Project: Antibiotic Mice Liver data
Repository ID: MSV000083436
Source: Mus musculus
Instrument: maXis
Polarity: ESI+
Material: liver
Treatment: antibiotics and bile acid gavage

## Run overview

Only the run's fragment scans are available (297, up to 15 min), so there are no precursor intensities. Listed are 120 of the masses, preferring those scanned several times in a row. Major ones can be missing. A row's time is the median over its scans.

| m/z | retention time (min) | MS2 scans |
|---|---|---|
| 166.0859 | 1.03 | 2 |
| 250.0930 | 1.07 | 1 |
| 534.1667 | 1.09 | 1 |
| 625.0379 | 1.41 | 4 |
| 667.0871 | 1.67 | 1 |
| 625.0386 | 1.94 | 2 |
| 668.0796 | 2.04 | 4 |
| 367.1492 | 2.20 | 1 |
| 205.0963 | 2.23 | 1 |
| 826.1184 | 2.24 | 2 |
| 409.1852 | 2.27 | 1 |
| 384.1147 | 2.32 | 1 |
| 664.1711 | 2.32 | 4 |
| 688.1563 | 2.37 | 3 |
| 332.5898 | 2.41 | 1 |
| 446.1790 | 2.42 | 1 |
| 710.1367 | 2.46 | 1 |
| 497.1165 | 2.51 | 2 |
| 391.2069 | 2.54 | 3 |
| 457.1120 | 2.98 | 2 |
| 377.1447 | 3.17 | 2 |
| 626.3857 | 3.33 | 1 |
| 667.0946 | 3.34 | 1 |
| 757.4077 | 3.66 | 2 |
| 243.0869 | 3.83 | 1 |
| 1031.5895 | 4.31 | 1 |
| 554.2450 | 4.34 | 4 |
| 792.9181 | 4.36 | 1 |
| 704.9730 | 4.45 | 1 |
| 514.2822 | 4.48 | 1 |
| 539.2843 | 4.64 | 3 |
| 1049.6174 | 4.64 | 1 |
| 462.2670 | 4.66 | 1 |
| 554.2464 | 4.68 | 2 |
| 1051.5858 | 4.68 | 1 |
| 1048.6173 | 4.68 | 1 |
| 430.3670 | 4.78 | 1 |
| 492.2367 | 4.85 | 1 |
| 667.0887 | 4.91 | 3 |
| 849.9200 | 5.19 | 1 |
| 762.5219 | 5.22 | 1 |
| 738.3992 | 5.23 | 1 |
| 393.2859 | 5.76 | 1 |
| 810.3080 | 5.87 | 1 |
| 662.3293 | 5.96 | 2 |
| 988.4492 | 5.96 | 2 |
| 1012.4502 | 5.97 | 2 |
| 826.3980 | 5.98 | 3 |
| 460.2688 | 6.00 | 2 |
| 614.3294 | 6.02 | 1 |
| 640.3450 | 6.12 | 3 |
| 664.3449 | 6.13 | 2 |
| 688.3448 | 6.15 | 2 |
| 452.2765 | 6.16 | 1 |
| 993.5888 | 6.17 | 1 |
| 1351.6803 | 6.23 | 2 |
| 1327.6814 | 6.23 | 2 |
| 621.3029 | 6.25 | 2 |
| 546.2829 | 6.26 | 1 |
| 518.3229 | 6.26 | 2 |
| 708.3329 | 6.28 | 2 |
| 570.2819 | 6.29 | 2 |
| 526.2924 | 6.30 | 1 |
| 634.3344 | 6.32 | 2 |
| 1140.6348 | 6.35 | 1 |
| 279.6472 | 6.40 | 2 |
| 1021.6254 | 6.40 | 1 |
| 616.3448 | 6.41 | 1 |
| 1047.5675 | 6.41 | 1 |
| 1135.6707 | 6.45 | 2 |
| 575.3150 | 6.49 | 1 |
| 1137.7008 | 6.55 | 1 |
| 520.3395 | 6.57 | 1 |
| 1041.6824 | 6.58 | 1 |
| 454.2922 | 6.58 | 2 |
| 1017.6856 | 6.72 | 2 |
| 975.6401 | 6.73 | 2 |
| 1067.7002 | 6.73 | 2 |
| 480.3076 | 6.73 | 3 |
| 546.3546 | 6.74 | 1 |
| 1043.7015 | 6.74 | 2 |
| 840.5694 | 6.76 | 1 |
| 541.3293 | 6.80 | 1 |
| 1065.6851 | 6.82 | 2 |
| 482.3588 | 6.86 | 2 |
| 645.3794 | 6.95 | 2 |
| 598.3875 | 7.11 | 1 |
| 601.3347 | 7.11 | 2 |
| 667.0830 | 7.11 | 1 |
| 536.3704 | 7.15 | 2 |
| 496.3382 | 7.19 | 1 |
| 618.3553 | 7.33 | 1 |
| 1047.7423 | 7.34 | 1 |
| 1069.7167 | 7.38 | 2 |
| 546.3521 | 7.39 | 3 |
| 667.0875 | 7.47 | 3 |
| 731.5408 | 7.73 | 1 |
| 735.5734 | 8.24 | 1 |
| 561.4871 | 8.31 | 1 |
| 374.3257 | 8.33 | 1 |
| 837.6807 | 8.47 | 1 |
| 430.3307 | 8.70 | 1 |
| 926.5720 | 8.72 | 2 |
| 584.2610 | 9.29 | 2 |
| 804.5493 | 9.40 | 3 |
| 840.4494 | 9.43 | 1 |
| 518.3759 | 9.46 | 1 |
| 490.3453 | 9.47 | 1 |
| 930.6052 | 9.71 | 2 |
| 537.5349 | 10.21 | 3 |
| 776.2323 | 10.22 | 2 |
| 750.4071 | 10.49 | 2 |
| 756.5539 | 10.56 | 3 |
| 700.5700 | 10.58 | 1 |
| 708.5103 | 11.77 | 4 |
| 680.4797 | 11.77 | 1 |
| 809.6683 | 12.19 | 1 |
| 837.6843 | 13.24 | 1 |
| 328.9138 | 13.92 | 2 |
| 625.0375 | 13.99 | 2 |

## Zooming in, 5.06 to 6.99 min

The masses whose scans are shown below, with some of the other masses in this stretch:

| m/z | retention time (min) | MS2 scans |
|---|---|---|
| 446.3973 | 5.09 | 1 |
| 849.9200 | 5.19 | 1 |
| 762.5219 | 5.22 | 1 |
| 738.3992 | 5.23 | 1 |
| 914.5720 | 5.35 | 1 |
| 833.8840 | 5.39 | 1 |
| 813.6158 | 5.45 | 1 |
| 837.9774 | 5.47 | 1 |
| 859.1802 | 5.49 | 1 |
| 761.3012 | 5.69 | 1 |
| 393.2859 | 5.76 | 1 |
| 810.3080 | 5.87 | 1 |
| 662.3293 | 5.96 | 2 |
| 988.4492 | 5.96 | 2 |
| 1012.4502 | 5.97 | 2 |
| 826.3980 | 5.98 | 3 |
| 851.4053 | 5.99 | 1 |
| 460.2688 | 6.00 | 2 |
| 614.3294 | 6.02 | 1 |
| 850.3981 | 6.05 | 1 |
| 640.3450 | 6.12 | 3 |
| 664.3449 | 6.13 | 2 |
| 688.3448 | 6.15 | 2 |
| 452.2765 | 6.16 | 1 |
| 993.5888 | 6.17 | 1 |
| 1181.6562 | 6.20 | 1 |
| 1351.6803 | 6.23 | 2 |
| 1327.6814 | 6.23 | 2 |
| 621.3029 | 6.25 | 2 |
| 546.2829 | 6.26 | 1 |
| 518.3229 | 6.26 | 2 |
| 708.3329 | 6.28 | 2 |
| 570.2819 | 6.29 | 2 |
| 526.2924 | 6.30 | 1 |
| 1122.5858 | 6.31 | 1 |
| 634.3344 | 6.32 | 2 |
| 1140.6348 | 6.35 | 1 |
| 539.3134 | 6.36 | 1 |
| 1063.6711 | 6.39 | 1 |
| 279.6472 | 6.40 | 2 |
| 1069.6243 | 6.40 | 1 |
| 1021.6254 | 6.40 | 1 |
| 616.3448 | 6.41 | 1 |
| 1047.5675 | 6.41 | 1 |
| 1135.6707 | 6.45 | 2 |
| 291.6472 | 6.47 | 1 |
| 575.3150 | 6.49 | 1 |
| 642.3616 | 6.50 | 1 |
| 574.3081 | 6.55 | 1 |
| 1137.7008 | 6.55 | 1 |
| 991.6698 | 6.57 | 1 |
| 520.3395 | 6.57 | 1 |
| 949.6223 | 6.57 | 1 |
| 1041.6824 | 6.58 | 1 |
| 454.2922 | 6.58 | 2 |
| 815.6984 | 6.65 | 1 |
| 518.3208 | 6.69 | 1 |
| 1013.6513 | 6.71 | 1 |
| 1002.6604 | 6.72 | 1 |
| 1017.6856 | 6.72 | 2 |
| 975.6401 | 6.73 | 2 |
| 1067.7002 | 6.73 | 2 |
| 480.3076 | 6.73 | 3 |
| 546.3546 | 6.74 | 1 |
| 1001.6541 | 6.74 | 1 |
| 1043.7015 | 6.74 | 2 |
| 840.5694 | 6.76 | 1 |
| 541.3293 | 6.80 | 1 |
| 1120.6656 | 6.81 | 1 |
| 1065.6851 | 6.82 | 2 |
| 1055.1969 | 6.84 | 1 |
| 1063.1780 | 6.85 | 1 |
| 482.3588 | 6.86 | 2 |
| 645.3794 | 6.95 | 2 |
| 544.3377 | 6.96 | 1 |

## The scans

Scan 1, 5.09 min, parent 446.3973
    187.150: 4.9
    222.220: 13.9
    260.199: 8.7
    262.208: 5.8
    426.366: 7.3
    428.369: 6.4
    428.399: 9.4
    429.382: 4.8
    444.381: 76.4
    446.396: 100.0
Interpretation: Ion formula probably C29H52NO2+. This scan alone may not settle the call.

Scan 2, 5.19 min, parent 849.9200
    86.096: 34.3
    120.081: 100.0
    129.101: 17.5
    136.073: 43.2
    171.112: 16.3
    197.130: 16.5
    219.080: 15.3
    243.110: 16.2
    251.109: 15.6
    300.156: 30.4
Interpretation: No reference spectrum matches. No confident formula. Low-mass fragments fit 120.081 C8H10N+, 86.096 C5H12N+.

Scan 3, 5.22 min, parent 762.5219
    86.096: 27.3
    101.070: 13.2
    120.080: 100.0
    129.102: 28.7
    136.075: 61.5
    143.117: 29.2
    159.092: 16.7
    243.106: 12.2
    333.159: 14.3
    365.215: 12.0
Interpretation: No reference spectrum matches. No confident formula. Low-mass fragments fit 136.075 C8H10NO+, 129.102 C6H13N2O+, 120.080 C8H10N+, 101.070 C4H9N2O+, 86.096 C5H12N+.

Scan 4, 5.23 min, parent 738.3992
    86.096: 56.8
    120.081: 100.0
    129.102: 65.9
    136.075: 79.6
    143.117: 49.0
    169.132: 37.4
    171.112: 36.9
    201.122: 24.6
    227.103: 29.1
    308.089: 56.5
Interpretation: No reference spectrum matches. No confident formula. Low-mass fragments fit 129.102 C6H13N2O+, 86.096 C5H12N+.

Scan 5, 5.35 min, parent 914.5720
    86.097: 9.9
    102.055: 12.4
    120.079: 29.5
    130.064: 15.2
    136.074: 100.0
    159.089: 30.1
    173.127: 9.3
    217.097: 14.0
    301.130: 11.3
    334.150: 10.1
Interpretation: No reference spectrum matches. No confident formula. Low-mass fragments fit 102.055 C4H8NO2+.

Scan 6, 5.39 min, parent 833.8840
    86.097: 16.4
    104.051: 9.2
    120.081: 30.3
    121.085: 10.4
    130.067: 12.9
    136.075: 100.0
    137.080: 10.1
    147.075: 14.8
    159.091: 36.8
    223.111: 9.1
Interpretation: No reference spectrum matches. No confident formula. Low-mass fragments fit 159.091 C10H11N2+, 120.081 C8H10N+, 86.097 C5H12N+.

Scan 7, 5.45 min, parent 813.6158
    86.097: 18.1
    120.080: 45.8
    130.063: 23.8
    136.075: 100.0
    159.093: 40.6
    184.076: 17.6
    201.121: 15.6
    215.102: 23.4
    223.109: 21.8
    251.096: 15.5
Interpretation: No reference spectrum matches. No confident formula. Low-mass fragments fit 136.075 C8H10NO+, 120.080 C8H10N+.

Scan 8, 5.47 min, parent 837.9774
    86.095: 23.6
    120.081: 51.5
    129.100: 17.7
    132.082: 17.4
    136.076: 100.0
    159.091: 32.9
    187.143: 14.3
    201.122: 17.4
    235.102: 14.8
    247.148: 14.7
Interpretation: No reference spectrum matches. No confident formula. Low-mass fragments fit 159.091 C10H11N2+, 136.076 C8H10NO+.

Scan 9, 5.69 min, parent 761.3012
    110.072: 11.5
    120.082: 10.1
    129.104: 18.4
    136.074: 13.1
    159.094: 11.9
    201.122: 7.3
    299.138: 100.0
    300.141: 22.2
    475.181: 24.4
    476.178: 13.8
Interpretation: Ion formula probably C39H45N4O12+. Class: Tetrapyrroles and derivatives.
Peak assignments:
110.072 C5H8N3+
136.074 C8H10NO+
201.122 C9H17N2O3+
299.138 C17H19N2O3+
476.178 C23H28N2O9+•

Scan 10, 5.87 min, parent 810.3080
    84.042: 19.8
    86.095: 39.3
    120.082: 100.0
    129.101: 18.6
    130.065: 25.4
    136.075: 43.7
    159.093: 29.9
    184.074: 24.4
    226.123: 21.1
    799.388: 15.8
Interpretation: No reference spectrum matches. No confident formula. Low-mass fragments fit 130.065 C9H8N+, 86.095 C5H12N+.

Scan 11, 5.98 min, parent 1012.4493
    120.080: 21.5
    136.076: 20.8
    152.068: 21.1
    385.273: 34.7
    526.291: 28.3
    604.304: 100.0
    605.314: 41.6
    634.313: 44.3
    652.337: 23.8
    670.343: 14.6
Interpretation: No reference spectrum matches. No confident formula. Low-mass fragments fit 120.080 C8H10N+.

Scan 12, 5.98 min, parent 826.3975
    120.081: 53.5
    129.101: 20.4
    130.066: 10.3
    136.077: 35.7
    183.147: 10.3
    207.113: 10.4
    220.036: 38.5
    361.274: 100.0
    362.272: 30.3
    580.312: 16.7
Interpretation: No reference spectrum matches. No confident formula.

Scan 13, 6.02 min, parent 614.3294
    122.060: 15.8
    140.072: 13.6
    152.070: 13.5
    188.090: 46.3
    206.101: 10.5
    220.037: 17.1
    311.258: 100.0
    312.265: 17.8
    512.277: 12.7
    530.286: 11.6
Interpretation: Ion formula probably C27H53NO12P+.
Possible structures for C27H52NO12P [M+H]+ (probability):
CCCCCCC=CCCCCCCCC(=O)OCC(O)COP(=O)(O)OCCNCC1(O)OCC(O)C(O)C1O (in silico) (9%)
CCCCCCC=CCCCCCCCC(=O)OC(CO)COP(=O)(O)OCCNCC1(O)OCC(O)C(O)C1O (in silico) (4%)
something else (87%)
Peak assignments:
122.060 C7H8NO+
152.070 C8H10NO2+
206.101 C8H16NO5+
220.037 C7H11NO5P+
311.258 C19H35O3+
512.277 C26H43NO7P+
530.286 C26H45NO8P+

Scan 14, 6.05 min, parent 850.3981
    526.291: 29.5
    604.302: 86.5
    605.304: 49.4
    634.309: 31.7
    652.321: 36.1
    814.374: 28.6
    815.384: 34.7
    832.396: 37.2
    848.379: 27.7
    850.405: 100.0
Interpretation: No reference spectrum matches. No confident formula. Precursor loses 2 H2O to 814.374, C12H20O10 to 526.291.

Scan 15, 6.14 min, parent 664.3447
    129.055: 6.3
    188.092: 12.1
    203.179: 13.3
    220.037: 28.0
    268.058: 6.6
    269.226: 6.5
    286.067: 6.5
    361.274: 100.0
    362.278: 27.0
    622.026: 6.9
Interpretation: Likely formula C31H54NO12P ([M+H]+, ion C31H55NO12P+).
Possible structures for C31H54NO12P [M+H]+ (probability):
CCCCCC=CCC=CCC=CCC=CCCCC(=O)OC(CO)COP(=O)(O)OCCNCC1(O)OCC(O)C(O)C1O (in silico) (15%)
CCCCCC=CCC=CCC=CCC=CCCCC(=O)OCC(O)COP(=O)(O)OCCNCC1(O)OCC(O)C(O)C1O (in silico) (5%)
something else (80%)
Peak assignments:
129.055 C6H9O3+
188.092 C8H14NO4+
203.179 C15H23+
220.037 C7H11NO5P+
268.058 C8H15NO7P+
269.226 C20H29+
286.067 C8H17NO8P+
361.274 C23H37O3+

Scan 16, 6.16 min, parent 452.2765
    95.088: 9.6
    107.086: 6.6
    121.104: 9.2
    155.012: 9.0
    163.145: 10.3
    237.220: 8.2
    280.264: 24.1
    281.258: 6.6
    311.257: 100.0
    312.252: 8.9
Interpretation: [M+H]+ of LPE 16:1, C21H42NO7P (rule-based lipid annotation).
Peak assignments:
107.086 C8H11+
237.220 C16H29O+
311.257 C19H35O3+ loss of C2H8NO4P
312.252 C18H34NO3+ loss of C3H9O4P

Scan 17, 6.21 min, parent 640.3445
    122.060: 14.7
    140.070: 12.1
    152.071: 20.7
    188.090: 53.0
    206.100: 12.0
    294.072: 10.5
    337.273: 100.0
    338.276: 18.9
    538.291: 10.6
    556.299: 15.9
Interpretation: Likely formula C29H54NO12P ([M+H]+, ion C29H55NO12P+). Class: Glycerophospholipids.
Possible structures for C29H54NO12P [M+H]+ (probability):
CCCCCC=CCC=CCCCCCCCC(=O)OCC(O)COP(=O)(O)OCCNCC1(O)OCC(O)C(O)C1O (44%)
CCCCCC=CCC=CCCCCCCCC(=O)OC(CO)COP(=O)(O)OCCNCC1(O)OCC(O)C(O)C1O (27%)
Hexosyl LPE 18:2, CCCCCC=CCC=CCCCCCCCC(=O)OC(CO)COP(=O)(O)OCCNC1OC(CO)C(O)C(O)C1O (6%)
something else (23%)
Peak assignments:
122.060 C7H8NO+
140.070 C7H10NO2+
152.071 C8H10NO2+
294.072 C10H17NO7P+
337.273 C21H37O3+
538.291 C28H45NO7P+

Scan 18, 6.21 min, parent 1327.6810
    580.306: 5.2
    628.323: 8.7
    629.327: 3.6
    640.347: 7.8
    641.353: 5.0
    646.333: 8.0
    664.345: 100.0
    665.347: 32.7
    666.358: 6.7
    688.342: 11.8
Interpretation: Ion formula probably C62H109N2O24P2+. Another ion of the same compound would help confirm this. Much of the strong signal is not assigned to this ion.

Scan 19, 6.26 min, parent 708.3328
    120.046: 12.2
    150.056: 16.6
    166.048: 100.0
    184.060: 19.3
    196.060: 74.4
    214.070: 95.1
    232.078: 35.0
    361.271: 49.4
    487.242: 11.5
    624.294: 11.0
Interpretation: Ion formula probably C30H56NNaO14P+. Another ion of the same compound would help confirm this.
Peak assignments:
184.060 C8H10NO4+
196.060 C9H10NO4+
214.070 C9H12NO5+
232.078 C7H15NNaO6+
361.271 C21H38NaO3+
487.242 C22H41NaO8P+

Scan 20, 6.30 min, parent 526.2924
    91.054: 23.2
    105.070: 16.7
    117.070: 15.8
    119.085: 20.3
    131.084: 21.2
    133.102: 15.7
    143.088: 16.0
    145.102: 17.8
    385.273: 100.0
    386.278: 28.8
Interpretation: Fragments are those of a lysophosphatidylethanolamine. Mass fits LPE 22:6, C27H44NO7P, as [M+H]+.
Peak assignments:
91.054 C7H7+
105.070 C8H9+
117.070 C9H9+
119.085 C9H11+
145.102 C11H13+
385.273 C25H37O3+ loss of C2H8NO4P

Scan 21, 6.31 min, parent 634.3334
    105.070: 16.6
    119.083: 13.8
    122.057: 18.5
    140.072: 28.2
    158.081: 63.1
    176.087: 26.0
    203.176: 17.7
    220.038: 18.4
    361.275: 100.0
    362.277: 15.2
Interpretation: Ion formula probably C35H49NNaO8+.
Peak assignments:
105.070 C8H9+
122.057 C5H9NNaO+
158.081 C7H12NO3+
361.275 C26H35N+•

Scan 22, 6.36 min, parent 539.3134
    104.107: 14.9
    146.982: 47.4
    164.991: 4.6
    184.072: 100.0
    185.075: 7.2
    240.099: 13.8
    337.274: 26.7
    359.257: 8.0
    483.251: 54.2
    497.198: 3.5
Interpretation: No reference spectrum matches. No confident formula. Precursor loses C4H8 to 483.251. Low-mass fragments fit 104.107 C5H14NO+.

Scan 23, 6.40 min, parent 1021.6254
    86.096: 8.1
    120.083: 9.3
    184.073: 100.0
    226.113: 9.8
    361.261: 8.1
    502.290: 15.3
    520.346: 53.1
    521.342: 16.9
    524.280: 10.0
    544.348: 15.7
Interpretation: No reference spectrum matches. No confident formula. Low-mass fragments fit 86.096 C5H12N+.

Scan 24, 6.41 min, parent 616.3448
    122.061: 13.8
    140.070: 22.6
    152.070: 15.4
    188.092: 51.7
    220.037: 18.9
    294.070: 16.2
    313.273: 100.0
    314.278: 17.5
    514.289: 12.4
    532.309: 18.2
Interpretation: Likely formula C27H54NO12P ([M+H]+, ion C27H55NO12P+). Class: Glycerophospholipids.
Possible structures for C27H54NO12P [M+H]+ (probability):
CCCCCCCCCCCCCCCC(=O)OCC(O)COP(=O)(O)OCCNCC1(O)OCC(O)C(O)C1O (41%)
CCCCCCCCCCCCCCCC(=O)OC(CO)COP(=O)(O)OCCNCC1(O)OCC(O)C(O)C1O (13%)
something else (46%)
Peak assignments:
140.070 C7H10NO2+
152.070 C8H10NO2+
220.037 C7H11NO5P+
313.273 C19H37O3+

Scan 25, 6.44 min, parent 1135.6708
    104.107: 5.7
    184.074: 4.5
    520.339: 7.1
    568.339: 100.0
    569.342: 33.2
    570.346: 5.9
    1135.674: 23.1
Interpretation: The ion is C60H101N2O14P2+. Much of the strong signal is not assigned to this ion.

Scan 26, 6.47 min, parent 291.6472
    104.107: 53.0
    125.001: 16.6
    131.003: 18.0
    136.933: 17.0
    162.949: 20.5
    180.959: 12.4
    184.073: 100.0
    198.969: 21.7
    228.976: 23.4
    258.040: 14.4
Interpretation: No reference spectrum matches. No confident formula.

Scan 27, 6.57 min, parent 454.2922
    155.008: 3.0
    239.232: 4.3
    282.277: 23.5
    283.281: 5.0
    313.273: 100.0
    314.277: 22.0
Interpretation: [M+H]+ of LPE 16:0, C21H44NO7P (rule-based lipid annotation).
Peak assignments:
282.277 C18H36NO+ loss of C3H9O6P
313.273 C19H37O3+ loss of C2H8NO4P

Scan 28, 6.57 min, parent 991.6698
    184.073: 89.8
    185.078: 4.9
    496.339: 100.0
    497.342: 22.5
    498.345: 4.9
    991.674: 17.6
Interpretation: The ion is C48H101N2O14P2+.
Peak assignments:
184.073 C5H15NO4P+
991.674 C48H101N2O14P2+ (precursor)

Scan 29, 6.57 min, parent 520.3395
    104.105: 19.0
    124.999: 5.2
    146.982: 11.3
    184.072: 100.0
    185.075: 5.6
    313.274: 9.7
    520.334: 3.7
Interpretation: Tentatively the lipid LPC 18:2 (C26H50NO7P, [M+H]+).
Peak assignments:
124.999 C2H6O4P+
184.072 C5H15NO4P+
313.274 C19H37O3+
520.334 C26H51NO7P+ (precursor)

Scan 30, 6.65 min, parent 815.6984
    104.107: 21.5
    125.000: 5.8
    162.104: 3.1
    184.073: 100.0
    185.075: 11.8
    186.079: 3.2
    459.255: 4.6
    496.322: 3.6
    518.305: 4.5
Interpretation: Level 3: SM 42:1;O2 | C47H95N2O6P | [M+H]+. Sum composition; the individual chains are not resolved.
Peak assignments:
104.107 C5H14NO+
125.000 C2H6O4P+
184.073 C5H15NO4P+

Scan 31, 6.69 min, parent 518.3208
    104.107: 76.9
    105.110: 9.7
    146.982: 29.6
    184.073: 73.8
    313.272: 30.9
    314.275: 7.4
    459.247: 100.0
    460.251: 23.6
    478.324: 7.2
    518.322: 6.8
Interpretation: C24H50NO7P, [M+Na]+: LPC 16:0 or an isomer (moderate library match).
Peak assignments:
104.107 C5H14NO+
146.982 C2H5NaO4P+
313.272 C19H37O3+
459.247 C21H41NaO7P+ loss of C3H9N
518.322 C24H50NNaO7P+ (precursor)

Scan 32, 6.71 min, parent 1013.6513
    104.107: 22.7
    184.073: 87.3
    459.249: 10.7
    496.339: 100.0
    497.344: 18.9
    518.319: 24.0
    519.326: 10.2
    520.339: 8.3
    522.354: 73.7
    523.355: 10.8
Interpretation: Comes out with scan 31, and the two masses fit one molecule, C24H50NO7P, as [M+Na]+ there and [2M+Na]+ here. So this ion is probably C48H100N2NaO14P2+.
Peak assignments:
104.107 C5H14NO+

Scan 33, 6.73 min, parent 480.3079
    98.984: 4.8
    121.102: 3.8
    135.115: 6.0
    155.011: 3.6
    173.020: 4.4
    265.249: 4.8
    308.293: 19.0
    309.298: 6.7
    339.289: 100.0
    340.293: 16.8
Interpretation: Level 3: LPE 18:1 | C23H46NO7P | [M+H]+.
Peak assignments:
98.984 H4O4P+
173.020 C3H10O6P+
308.293 C20H38NO+ loss of C3H9O6P
339.289 C21H39O3+ loss of C2H8NO4P

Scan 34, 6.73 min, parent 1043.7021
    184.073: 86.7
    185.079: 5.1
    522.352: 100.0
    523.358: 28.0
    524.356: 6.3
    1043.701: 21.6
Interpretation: The ion is C52H105N2O14P2+. Much of the strong signal is not assigned to this ion.

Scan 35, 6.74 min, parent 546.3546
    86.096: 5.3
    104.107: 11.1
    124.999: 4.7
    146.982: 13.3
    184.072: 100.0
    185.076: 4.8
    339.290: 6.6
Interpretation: Likely formula C28H52NO7P ([M+H]+, ion C28H53NO7P+). Class: Glycerophospholipids.
Peak assignments:
86.096 C5H12N+
104.107 C5H14NO+
124.999 C2H6O4P+
184.072 C5H15NO4P+
339.290 C21H39O3+

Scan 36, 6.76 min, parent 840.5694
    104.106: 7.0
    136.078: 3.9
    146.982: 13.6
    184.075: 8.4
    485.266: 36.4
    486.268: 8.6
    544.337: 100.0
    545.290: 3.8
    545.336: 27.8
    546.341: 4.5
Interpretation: Ion formula probably C46H83NO10P+. This scan alone may not settle the call.
Peak assignments:
104.106 C5H14NO+
184.075 C12H10NO+
485.266 C25H42O7P+
544.337 C28H51NO7P+
545.336 C31H47NO7+•

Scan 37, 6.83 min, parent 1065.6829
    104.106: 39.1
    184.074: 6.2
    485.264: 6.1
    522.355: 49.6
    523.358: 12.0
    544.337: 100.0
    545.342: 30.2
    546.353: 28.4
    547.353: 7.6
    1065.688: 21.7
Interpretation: The ion is C52H104N2NaO14P2+. Much of the strong signal is not assigned to this ion.

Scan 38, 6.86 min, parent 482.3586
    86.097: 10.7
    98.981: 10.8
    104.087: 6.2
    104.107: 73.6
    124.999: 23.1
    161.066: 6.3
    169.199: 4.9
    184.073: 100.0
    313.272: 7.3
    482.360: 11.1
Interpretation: Level 3: C24H52NO6P | [M+H]+ | LPC O-16:0 or isomer. Belongs to ether lysophosphatidylcholine.
Peak assignments:
86.097 C5H12N+
104.107 C5H14NO+
124.999 C2H6O4P+
184.073 C5H15NO4P+
482.360 C24H53NO6P+ (precursor)

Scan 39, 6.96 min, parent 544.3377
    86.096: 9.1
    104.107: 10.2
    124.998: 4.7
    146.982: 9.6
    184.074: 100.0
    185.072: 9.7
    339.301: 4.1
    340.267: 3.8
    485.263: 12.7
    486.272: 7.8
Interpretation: The ion is C28H51NO7P+. This scan alone may not settle the call.

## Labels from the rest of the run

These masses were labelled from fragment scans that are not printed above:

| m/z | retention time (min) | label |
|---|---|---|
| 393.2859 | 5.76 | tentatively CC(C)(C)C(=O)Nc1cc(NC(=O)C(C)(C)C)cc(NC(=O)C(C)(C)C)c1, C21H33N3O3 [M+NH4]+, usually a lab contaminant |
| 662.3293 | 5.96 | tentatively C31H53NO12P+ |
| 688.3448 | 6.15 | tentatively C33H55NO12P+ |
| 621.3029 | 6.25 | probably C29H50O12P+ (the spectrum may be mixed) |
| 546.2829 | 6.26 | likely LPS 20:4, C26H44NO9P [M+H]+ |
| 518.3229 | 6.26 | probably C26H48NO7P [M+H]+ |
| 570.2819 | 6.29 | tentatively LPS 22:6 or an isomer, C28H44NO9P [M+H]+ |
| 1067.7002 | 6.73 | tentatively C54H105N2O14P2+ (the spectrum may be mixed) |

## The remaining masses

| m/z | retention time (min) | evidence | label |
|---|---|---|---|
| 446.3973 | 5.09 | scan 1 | tentatively C29H52NO2+ |
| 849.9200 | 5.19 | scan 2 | unlabelled |
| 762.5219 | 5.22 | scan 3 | unlabelled |
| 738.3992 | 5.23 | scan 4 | unlabelled |
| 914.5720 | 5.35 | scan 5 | unlabelled |
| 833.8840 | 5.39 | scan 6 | unlabelled |
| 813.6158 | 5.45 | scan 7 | unlabelled |
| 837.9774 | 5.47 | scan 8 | unlabelled |
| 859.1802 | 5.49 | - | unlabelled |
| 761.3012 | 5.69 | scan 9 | tentatively C39H45N4O12+ |
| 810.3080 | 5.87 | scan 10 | unlabelled |
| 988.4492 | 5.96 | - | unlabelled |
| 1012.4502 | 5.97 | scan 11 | unlabelled |
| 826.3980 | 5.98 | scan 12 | unlabelled |
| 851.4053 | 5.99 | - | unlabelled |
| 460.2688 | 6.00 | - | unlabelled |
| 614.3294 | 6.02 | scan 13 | tentatively C27H53NO12P+ |
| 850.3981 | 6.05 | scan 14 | unlabelled |
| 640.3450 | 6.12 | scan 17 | probably C29H54NO12P [M+H]+ |
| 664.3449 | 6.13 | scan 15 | probably C31H54NO12P [M+H]+ |
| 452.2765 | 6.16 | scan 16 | LPE 16:1, C21H42NO7P [M+H]+ |
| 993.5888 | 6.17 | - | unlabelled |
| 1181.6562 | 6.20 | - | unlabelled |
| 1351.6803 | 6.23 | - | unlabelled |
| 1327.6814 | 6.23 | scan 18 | tentatively C62H109N2O24P2+ (the spectrum may be mixed) |
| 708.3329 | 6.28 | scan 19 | tentatively C30H56NNaO14P+ |
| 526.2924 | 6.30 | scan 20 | LPE 22:6, C27H44NO7P [M+H]+ |
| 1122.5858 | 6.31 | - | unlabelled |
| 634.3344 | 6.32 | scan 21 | tentatively C35H49NNaO8+ |
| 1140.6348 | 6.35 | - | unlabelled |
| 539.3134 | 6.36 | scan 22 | unlabelled |
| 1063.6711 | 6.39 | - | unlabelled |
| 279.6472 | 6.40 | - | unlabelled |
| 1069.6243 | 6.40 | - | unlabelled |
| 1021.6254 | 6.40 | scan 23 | unlabelled |
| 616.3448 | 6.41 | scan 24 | probably C27H54NO12P [M+H]+ |
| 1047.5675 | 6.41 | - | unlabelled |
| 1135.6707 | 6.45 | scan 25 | probably C60H101N2O14P2+ (the spectrum may be mixed) |
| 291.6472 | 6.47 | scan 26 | unlabelled |
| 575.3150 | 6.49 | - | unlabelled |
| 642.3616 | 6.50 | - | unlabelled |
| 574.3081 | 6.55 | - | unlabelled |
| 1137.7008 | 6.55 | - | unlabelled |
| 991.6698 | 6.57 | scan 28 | C48H101N2O14P2+ |
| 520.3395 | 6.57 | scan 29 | tentatively LPC 18:2, C26H50NO7P [M+H]+ |
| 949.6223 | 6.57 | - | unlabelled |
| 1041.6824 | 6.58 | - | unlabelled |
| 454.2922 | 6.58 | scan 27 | LPE 16:0, C21H44NO7P [M+H]+ |
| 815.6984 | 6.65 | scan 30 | SM 42:1;O2, C47H95N2O6P [M+H]+ |
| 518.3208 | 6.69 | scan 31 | tentatively LPC 16:0 or an isomer, C24H50NO7P [M+Na]+ |
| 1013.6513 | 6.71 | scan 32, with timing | probably [2M+Na]+ of the molecule that gives 518.3208 (tentatively LPC 16:0 or an isomer) |
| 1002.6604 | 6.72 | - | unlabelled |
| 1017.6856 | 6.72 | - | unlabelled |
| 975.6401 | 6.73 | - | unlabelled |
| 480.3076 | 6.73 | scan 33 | LPE 18:1, C23H46NO7P [M+H]+ |
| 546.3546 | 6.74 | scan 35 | probably C28H52NO7P [M+H]+ |
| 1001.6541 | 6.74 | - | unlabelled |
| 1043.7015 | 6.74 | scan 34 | probably C52H105N2O14P2+ (the spectrum may be mixed) |
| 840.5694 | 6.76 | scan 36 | tentatively C46H83NO10P+ |
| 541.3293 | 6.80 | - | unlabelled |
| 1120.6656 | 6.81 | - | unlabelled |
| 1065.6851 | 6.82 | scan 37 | probably C52H104N2NaO14P2+ (the spectrum may be mixed) |
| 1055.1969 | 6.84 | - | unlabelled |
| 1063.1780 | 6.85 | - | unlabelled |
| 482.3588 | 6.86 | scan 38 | tentatively LPC O-16:0 or an isomer, C24H52NO6P [M+H]+ |
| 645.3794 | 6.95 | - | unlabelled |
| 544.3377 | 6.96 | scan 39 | probably C28H51NO7P+ |

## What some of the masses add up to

- At 6.69 min, 2 masses probably come from one molecule, tentatively LPC 16:0 or an isomer (C24H50NO7P): 518.3208 [M+Na]+ and 1013.6513 [2M+Na]+.